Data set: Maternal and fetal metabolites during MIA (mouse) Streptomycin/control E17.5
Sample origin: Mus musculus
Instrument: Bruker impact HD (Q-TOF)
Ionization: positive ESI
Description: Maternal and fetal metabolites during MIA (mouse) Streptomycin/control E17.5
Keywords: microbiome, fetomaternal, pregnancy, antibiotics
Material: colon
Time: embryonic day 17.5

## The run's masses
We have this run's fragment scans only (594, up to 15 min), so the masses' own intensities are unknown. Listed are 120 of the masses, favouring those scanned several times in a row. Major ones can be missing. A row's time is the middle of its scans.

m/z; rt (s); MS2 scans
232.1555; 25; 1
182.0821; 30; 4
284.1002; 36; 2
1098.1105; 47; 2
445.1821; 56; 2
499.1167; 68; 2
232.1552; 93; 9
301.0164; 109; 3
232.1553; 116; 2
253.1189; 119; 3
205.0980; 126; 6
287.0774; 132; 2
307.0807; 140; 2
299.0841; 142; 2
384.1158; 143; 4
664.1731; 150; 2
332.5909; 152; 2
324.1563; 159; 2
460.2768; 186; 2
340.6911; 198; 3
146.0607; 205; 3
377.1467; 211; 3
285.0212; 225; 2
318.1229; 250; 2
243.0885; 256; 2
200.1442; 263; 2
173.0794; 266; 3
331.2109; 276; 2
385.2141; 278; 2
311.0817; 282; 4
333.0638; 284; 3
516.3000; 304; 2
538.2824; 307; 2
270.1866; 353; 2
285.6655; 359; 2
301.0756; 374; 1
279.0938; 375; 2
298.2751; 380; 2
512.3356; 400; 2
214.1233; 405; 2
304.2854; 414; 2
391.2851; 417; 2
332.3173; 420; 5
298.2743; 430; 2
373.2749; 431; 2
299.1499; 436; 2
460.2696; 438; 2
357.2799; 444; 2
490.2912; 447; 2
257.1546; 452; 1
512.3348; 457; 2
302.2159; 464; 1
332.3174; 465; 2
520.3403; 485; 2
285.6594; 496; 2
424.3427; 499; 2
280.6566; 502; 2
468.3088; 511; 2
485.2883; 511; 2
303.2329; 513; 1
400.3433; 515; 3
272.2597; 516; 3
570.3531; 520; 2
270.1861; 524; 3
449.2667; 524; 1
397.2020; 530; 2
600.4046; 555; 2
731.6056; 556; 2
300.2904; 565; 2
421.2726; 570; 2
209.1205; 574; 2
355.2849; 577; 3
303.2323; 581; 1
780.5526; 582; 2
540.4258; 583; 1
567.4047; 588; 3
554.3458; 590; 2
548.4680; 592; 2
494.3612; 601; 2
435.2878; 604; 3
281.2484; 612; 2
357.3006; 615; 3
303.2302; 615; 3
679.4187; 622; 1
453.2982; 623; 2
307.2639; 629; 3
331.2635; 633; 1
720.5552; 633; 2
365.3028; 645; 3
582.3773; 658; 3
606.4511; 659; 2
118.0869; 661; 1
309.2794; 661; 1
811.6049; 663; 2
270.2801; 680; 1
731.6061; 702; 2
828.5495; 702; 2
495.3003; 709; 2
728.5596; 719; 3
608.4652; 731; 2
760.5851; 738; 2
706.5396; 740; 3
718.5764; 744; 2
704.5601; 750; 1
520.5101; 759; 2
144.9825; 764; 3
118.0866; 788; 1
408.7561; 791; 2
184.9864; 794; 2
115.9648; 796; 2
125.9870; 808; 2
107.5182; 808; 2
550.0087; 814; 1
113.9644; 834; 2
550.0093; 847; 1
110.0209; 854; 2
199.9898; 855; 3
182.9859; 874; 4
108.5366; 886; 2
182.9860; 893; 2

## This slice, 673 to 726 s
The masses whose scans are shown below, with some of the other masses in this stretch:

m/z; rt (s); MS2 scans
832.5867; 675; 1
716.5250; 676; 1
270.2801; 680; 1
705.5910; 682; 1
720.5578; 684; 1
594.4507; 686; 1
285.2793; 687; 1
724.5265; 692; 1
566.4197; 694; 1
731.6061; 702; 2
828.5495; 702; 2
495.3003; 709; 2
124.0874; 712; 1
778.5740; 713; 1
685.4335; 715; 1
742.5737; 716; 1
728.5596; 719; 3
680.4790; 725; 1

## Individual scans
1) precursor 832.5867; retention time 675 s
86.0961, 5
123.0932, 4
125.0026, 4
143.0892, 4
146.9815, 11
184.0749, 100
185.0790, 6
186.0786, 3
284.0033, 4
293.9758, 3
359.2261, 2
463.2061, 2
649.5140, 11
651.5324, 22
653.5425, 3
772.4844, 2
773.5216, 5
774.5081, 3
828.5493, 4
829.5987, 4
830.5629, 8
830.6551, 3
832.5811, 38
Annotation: Likely formula C48H82NO8P ([M+H]+, ion C48H83NO8P+). Likely class: Glycerophospholipids. This scan alone may not settle the call.
Peak assignments:
86.0961: C5H12N+
184.0749: C5H15NO4P+
651.5324: C36H76O7P+
832.5811: C48H83NO8P+ (precursor)

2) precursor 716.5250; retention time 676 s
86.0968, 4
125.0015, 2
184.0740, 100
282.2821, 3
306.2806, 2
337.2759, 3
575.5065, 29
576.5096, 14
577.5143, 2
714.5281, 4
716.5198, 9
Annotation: Ion formula C39H75NO8P+; adduct and structure open. Likely class: Glycerophospholipids.
Peak assignments:
184.0740: C5H15NO4P+
575.5065: C37H67O4+
716.5198: C39H75NO8P+ (precursor)

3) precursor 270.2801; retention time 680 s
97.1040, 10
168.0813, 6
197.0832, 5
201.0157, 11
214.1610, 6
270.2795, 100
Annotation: Best ion formula, uncertain: C17H36NO+.

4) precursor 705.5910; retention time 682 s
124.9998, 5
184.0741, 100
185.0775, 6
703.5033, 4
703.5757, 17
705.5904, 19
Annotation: [M+H]+ of SM 34:0;O2, C39H81N2O6P (rule-based lipid annotation).
Peak assignments:
124.9998: C2H6O4P+
184.0741: C5H15NO4P+
705.5904: C39H82N2O6P+ (precursor)

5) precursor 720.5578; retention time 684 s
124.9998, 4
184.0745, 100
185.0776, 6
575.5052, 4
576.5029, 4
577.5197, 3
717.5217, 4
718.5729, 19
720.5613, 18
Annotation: phosphatidylcholine; PC 31:0; C39H78NO8P; [M+H]+.
Peak assignments:
184.0745: C5H15NO4P+
720.5613: C39H79NO8P+ (precursor)

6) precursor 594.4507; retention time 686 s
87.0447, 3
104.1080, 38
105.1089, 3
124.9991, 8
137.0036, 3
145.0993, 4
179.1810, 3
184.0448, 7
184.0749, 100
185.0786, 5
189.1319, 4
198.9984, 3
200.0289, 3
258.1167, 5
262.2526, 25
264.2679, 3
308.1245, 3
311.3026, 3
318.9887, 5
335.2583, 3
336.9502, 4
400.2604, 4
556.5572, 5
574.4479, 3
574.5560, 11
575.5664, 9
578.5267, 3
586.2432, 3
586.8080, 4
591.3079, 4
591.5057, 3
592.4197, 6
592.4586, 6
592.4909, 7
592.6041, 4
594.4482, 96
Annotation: Lipid: LPC 23:0 (C31H64NO7P, [M+H]+).
Peak assignments:
104.1080: C5H14NO+
184.0749: C5H15NO4P+
594.4482: C31H65NO7P+ (precursor)

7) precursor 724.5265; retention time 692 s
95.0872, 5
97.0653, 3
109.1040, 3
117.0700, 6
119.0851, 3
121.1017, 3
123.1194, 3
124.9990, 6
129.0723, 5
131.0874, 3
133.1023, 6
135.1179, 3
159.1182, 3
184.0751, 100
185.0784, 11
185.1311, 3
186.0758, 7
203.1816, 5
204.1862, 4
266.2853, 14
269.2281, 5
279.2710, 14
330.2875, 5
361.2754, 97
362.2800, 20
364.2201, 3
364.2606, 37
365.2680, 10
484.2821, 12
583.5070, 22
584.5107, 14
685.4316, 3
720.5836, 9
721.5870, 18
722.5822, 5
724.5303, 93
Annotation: Ion formula C41H75NO7P+; adduct and structure open. This scan alone may not settle the call.

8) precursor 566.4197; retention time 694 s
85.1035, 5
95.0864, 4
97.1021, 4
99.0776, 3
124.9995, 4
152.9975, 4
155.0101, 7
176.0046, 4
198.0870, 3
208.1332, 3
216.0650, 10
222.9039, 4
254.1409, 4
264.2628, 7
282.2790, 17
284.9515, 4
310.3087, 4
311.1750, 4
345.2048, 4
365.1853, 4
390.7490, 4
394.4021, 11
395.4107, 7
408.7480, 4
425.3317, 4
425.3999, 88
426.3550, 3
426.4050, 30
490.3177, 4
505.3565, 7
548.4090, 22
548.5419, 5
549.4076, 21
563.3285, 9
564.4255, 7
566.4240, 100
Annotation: lysophosphatidylethanolamine; LPE 24:0; C29H60NO7P; [M+H]+. The spectrum gives chain length, not branching or attachment site.
Peak assignments:
95.0864: C7H11+
97.1021: C7H13+
155.0101: C3H8O5P+
216.0650: C5H15NO6P+
254.1409: C13H20NO4+
282.2790: C18H36NO+
345.2048: C14H34O7P+
425.3999: C27H53O3+
548.4090: C29H59NO6P+
566.4240: C29H61NO7P+ (precursor)

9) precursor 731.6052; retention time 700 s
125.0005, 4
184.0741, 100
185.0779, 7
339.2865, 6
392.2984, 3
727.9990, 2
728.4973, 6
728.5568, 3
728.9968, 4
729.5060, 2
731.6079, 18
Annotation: Lipid: SM 36:1;O2 (C41H83N2O6P, [M+H]+). Sum composition; the individual chains are not resolved.
Peak assignments:
125.0005: C2H6O4P+
184.0741: C5H15NO4P+
731.6079: C41H84N2O6P+ (precursor)

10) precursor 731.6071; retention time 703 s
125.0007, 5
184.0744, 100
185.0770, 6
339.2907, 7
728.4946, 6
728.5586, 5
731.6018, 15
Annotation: [M+H]+ of SM 36:1;O2, C41H83N2O6P (rule-based lipid annotation). Only the total of carbons and double bonds is known.
Peak assignments:
125.0007: C2H6O4P+
184.0744: C5H15NO4P+
339.2907: C21H39O3+
731.6018: C41H84N2O6P+ (precursor)

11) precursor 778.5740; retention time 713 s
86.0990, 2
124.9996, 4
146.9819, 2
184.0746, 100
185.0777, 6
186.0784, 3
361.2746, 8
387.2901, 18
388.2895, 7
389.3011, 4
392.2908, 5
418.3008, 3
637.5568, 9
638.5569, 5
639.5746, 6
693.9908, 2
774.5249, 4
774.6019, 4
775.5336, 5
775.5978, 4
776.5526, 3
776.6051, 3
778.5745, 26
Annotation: Best ion formula, uncertain: C45H81NO7P+. Likely class: Glycerophospholipids.
Peak assignments:
124.9996: C2H6O4P+
184.0746: C5H15NO4P+
361.2746: C23H37O3+
387.2901: C25H39O3+
637.5568: C43H73O3+
639.5746: C43H75O3+
778.5745: C45H81NO7P+ (precursor)

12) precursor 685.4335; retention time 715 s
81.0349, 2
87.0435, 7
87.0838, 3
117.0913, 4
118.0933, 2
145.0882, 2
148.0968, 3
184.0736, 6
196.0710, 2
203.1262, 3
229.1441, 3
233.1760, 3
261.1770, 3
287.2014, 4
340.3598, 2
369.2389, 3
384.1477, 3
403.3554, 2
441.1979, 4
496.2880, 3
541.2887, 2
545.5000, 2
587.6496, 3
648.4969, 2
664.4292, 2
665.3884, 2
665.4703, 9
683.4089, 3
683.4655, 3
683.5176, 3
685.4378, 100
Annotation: Fragments with one fitting formula: 148.0968 C6H14NO3+, 117.0913 C6H13O2+. Formula: undetermined. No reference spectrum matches.

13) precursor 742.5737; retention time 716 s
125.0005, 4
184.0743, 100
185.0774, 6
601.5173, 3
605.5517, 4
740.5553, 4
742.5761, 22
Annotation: Level 3: PC O-34:3 | C42H80NO7P | [M+H]+.
Peak assignments:
184.0743: C5H15NO4P+
605.5517: C39H73O4+
742.5761: C42H81NO7P+ (precursor)

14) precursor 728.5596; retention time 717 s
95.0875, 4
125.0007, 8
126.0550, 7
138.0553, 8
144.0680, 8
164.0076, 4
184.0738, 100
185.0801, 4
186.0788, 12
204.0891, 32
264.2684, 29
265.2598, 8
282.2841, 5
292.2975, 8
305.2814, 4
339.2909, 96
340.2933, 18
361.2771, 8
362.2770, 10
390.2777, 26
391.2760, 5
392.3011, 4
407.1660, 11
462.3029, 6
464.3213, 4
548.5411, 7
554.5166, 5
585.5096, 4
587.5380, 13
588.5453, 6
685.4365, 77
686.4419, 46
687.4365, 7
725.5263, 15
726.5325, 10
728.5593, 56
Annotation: Ion formula C41H79NO7P+; adduct and structure open. Likely class: Glycerophospholipids.
Peak assignments:
125.0007: C2H6O4P+
126.0550: C6H8NO2+
138.0553: C7H8NO2+
184.0738: C5H15NO4P+
264.2684: C18H34N+
339.2909: C21H39O3+
390.2777: C20H41NO4P+
548.5411: C36H70NO2+
554.5166: C34H68NO4+
728.5593: C41H79NO7P+ (precursor)

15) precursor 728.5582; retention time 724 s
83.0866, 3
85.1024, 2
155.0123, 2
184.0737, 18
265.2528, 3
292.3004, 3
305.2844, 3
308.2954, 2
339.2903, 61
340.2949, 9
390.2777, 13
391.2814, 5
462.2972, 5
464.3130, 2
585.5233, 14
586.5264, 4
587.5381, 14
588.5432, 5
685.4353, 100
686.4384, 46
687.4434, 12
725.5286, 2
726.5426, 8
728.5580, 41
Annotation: Best ion formula, uncertain: C41H79NO7P+.

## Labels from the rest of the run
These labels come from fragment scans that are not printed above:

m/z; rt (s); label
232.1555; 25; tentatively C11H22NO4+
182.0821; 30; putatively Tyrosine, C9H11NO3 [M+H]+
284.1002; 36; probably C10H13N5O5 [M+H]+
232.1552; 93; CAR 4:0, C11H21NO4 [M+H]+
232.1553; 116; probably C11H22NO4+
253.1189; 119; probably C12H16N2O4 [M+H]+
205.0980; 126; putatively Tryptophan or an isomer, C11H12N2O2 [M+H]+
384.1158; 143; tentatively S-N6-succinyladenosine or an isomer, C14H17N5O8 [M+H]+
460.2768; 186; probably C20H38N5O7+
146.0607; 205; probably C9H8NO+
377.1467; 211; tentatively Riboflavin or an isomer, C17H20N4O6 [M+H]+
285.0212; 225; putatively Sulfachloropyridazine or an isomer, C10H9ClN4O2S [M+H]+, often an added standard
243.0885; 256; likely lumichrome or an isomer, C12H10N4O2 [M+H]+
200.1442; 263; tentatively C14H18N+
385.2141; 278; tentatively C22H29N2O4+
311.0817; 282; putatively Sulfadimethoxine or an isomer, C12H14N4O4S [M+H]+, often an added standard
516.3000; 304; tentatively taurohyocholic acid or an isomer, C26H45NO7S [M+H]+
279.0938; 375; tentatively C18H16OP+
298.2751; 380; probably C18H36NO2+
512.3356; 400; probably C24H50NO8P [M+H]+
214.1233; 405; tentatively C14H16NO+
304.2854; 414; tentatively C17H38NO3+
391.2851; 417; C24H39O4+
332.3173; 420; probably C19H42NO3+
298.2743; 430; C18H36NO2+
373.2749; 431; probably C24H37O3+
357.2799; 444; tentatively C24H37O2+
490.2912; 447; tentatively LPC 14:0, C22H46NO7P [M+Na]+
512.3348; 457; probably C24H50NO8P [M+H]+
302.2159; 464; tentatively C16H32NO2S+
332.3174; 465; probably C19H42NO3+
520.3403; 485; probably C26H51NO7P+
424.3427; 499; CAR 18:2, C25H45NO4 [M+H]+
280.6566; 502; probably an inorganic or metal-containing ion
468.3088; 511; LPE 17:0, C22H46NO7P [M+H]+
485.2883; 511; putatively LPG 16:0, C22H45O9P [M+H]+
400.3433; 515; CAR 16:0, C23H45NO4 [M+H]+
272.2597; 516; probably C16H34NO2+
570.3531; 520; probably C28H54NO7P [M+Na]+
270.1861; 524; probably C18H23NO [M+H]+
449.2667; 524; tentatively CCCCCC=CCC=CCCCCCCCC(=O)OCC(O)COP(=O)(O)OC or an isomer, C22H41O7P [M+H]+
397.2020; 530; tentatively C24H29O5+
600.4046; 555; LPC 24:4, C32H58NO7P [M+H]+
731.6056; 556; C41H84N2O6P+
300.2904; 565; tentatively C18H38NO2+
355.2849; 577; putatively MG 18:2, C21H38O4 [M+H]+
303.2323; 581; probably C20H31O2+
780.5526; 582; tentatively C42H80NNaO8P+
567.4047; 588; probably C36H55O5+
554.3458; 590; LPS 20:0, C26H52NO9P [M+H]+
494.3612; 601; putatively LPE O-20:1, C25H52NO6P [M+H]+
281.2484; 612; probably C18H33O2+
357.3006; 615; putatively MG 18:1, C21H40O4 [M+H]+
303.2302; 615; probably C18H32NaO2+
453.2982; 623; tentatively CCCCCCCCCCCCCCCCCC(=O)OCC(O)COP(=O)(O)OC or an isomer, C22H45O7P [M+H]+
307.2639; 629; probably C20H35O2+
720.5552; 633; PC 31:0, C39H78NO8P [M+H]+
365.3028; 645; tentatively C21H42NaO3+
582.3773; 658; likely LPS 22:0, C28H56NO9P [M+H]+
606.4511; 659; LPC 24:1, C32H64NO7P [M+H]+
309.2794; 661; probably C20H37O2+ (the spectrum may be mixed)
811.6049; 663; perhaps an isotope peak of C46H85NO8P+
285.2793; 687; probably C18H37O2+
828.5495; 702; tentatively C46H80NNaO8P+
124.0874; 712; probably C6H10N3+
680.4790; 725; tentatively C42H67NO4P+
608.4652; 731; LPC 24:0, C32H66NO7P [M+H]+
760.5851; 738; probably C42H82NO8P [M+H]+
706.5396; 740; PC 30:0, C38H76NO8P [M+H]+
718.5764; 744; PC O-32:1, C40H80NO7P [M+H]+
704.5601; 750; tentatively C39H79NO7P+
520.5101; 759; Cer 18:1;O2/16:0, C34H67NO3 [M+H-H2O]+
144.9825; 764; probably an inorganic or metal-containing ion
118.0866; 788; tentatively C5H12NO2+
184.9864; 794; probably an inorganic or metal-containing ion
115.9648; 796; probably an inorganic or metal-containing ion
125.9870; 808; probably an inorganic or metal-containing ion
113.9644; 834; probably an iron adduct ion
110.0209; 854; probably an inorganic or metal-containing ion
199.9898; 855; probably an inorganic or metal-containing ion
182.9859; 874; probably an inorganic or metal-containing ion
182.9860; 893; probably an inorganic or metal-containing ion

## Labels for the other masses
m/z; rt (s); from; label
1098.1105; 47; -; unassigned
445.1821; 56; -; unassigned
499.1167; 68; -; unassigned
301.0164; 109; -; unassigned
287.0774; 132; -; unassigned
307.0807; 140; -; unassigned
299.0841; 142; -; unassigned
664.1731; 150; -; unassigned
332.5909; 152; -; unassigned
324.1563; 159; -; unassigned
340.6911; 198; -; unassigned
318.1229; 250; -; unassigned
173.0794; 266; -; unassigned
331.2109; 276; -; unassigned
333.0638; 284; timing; probably [M+Na]+ of the molecule that gives 311.0817 (putatively Sulfadimethoxine or an isomer), often an added standard
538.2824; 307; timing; probably [M+Na]+ of the molecule that gives 516.3000 (tentatively taurohyocholic acid or an isomer)
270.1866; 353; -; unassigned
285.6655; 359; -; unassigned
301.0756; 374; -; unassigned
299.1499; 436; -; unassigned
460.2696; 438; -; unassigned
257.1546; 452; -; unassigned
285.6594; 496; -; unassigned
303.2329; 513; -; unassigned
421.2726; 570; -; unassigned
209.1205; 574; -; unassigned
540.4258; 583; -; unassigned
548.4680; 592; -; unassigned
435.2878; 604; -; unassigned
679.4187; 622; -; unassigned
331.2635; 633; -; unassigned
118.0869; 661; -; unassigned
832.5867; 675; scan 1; probably C48H82NO8P [M+H]+
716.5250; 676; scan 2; C39H75NO8P+
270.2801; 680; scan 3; tentatively C17H36NO+
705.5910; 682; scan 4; SM 34:0;O2, C39H81N2O6P [M+H]+
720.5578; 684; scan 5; PC 31:0, C39H78NO8P [M+H]+
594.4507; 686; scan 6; LPC 23:0, C31H64NO7P [M+H]+
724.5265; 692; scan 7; probably C41H75NO7P+
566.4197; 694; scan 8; LPE 24:0, C29H60NO7P [M+H]+
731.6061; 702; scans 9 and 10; SM 36:1;O2, C41H83N2O6P [M+H]+
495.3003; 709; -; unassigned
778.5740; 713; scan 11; tentatively C45H81NO7P+
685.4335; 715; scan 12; unassigned
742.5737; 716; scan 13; PC O-34:3, C42H80NO7P [M+H]+
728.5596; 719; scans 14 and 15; C41H79NO7P+
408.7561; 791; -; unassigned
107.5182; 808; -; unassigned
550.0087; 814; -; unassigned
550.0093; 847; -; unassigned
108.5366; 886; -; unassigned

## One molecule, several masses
- At 282 s, 2 masses probably come from one molecule, putatively Sulfadimethoxine or an isomer (C12H14N4O4S), often an added standard: 311.0817 [M+H]+ and 333.0638 [M+Na]+.
- At 304 s, 2 masses probably come from one molecule, tentatively taurohyocholic acid or an isomer (C26H45NO7S): 516.3000 [M+H]+ and 538.2824 [M+Na]+.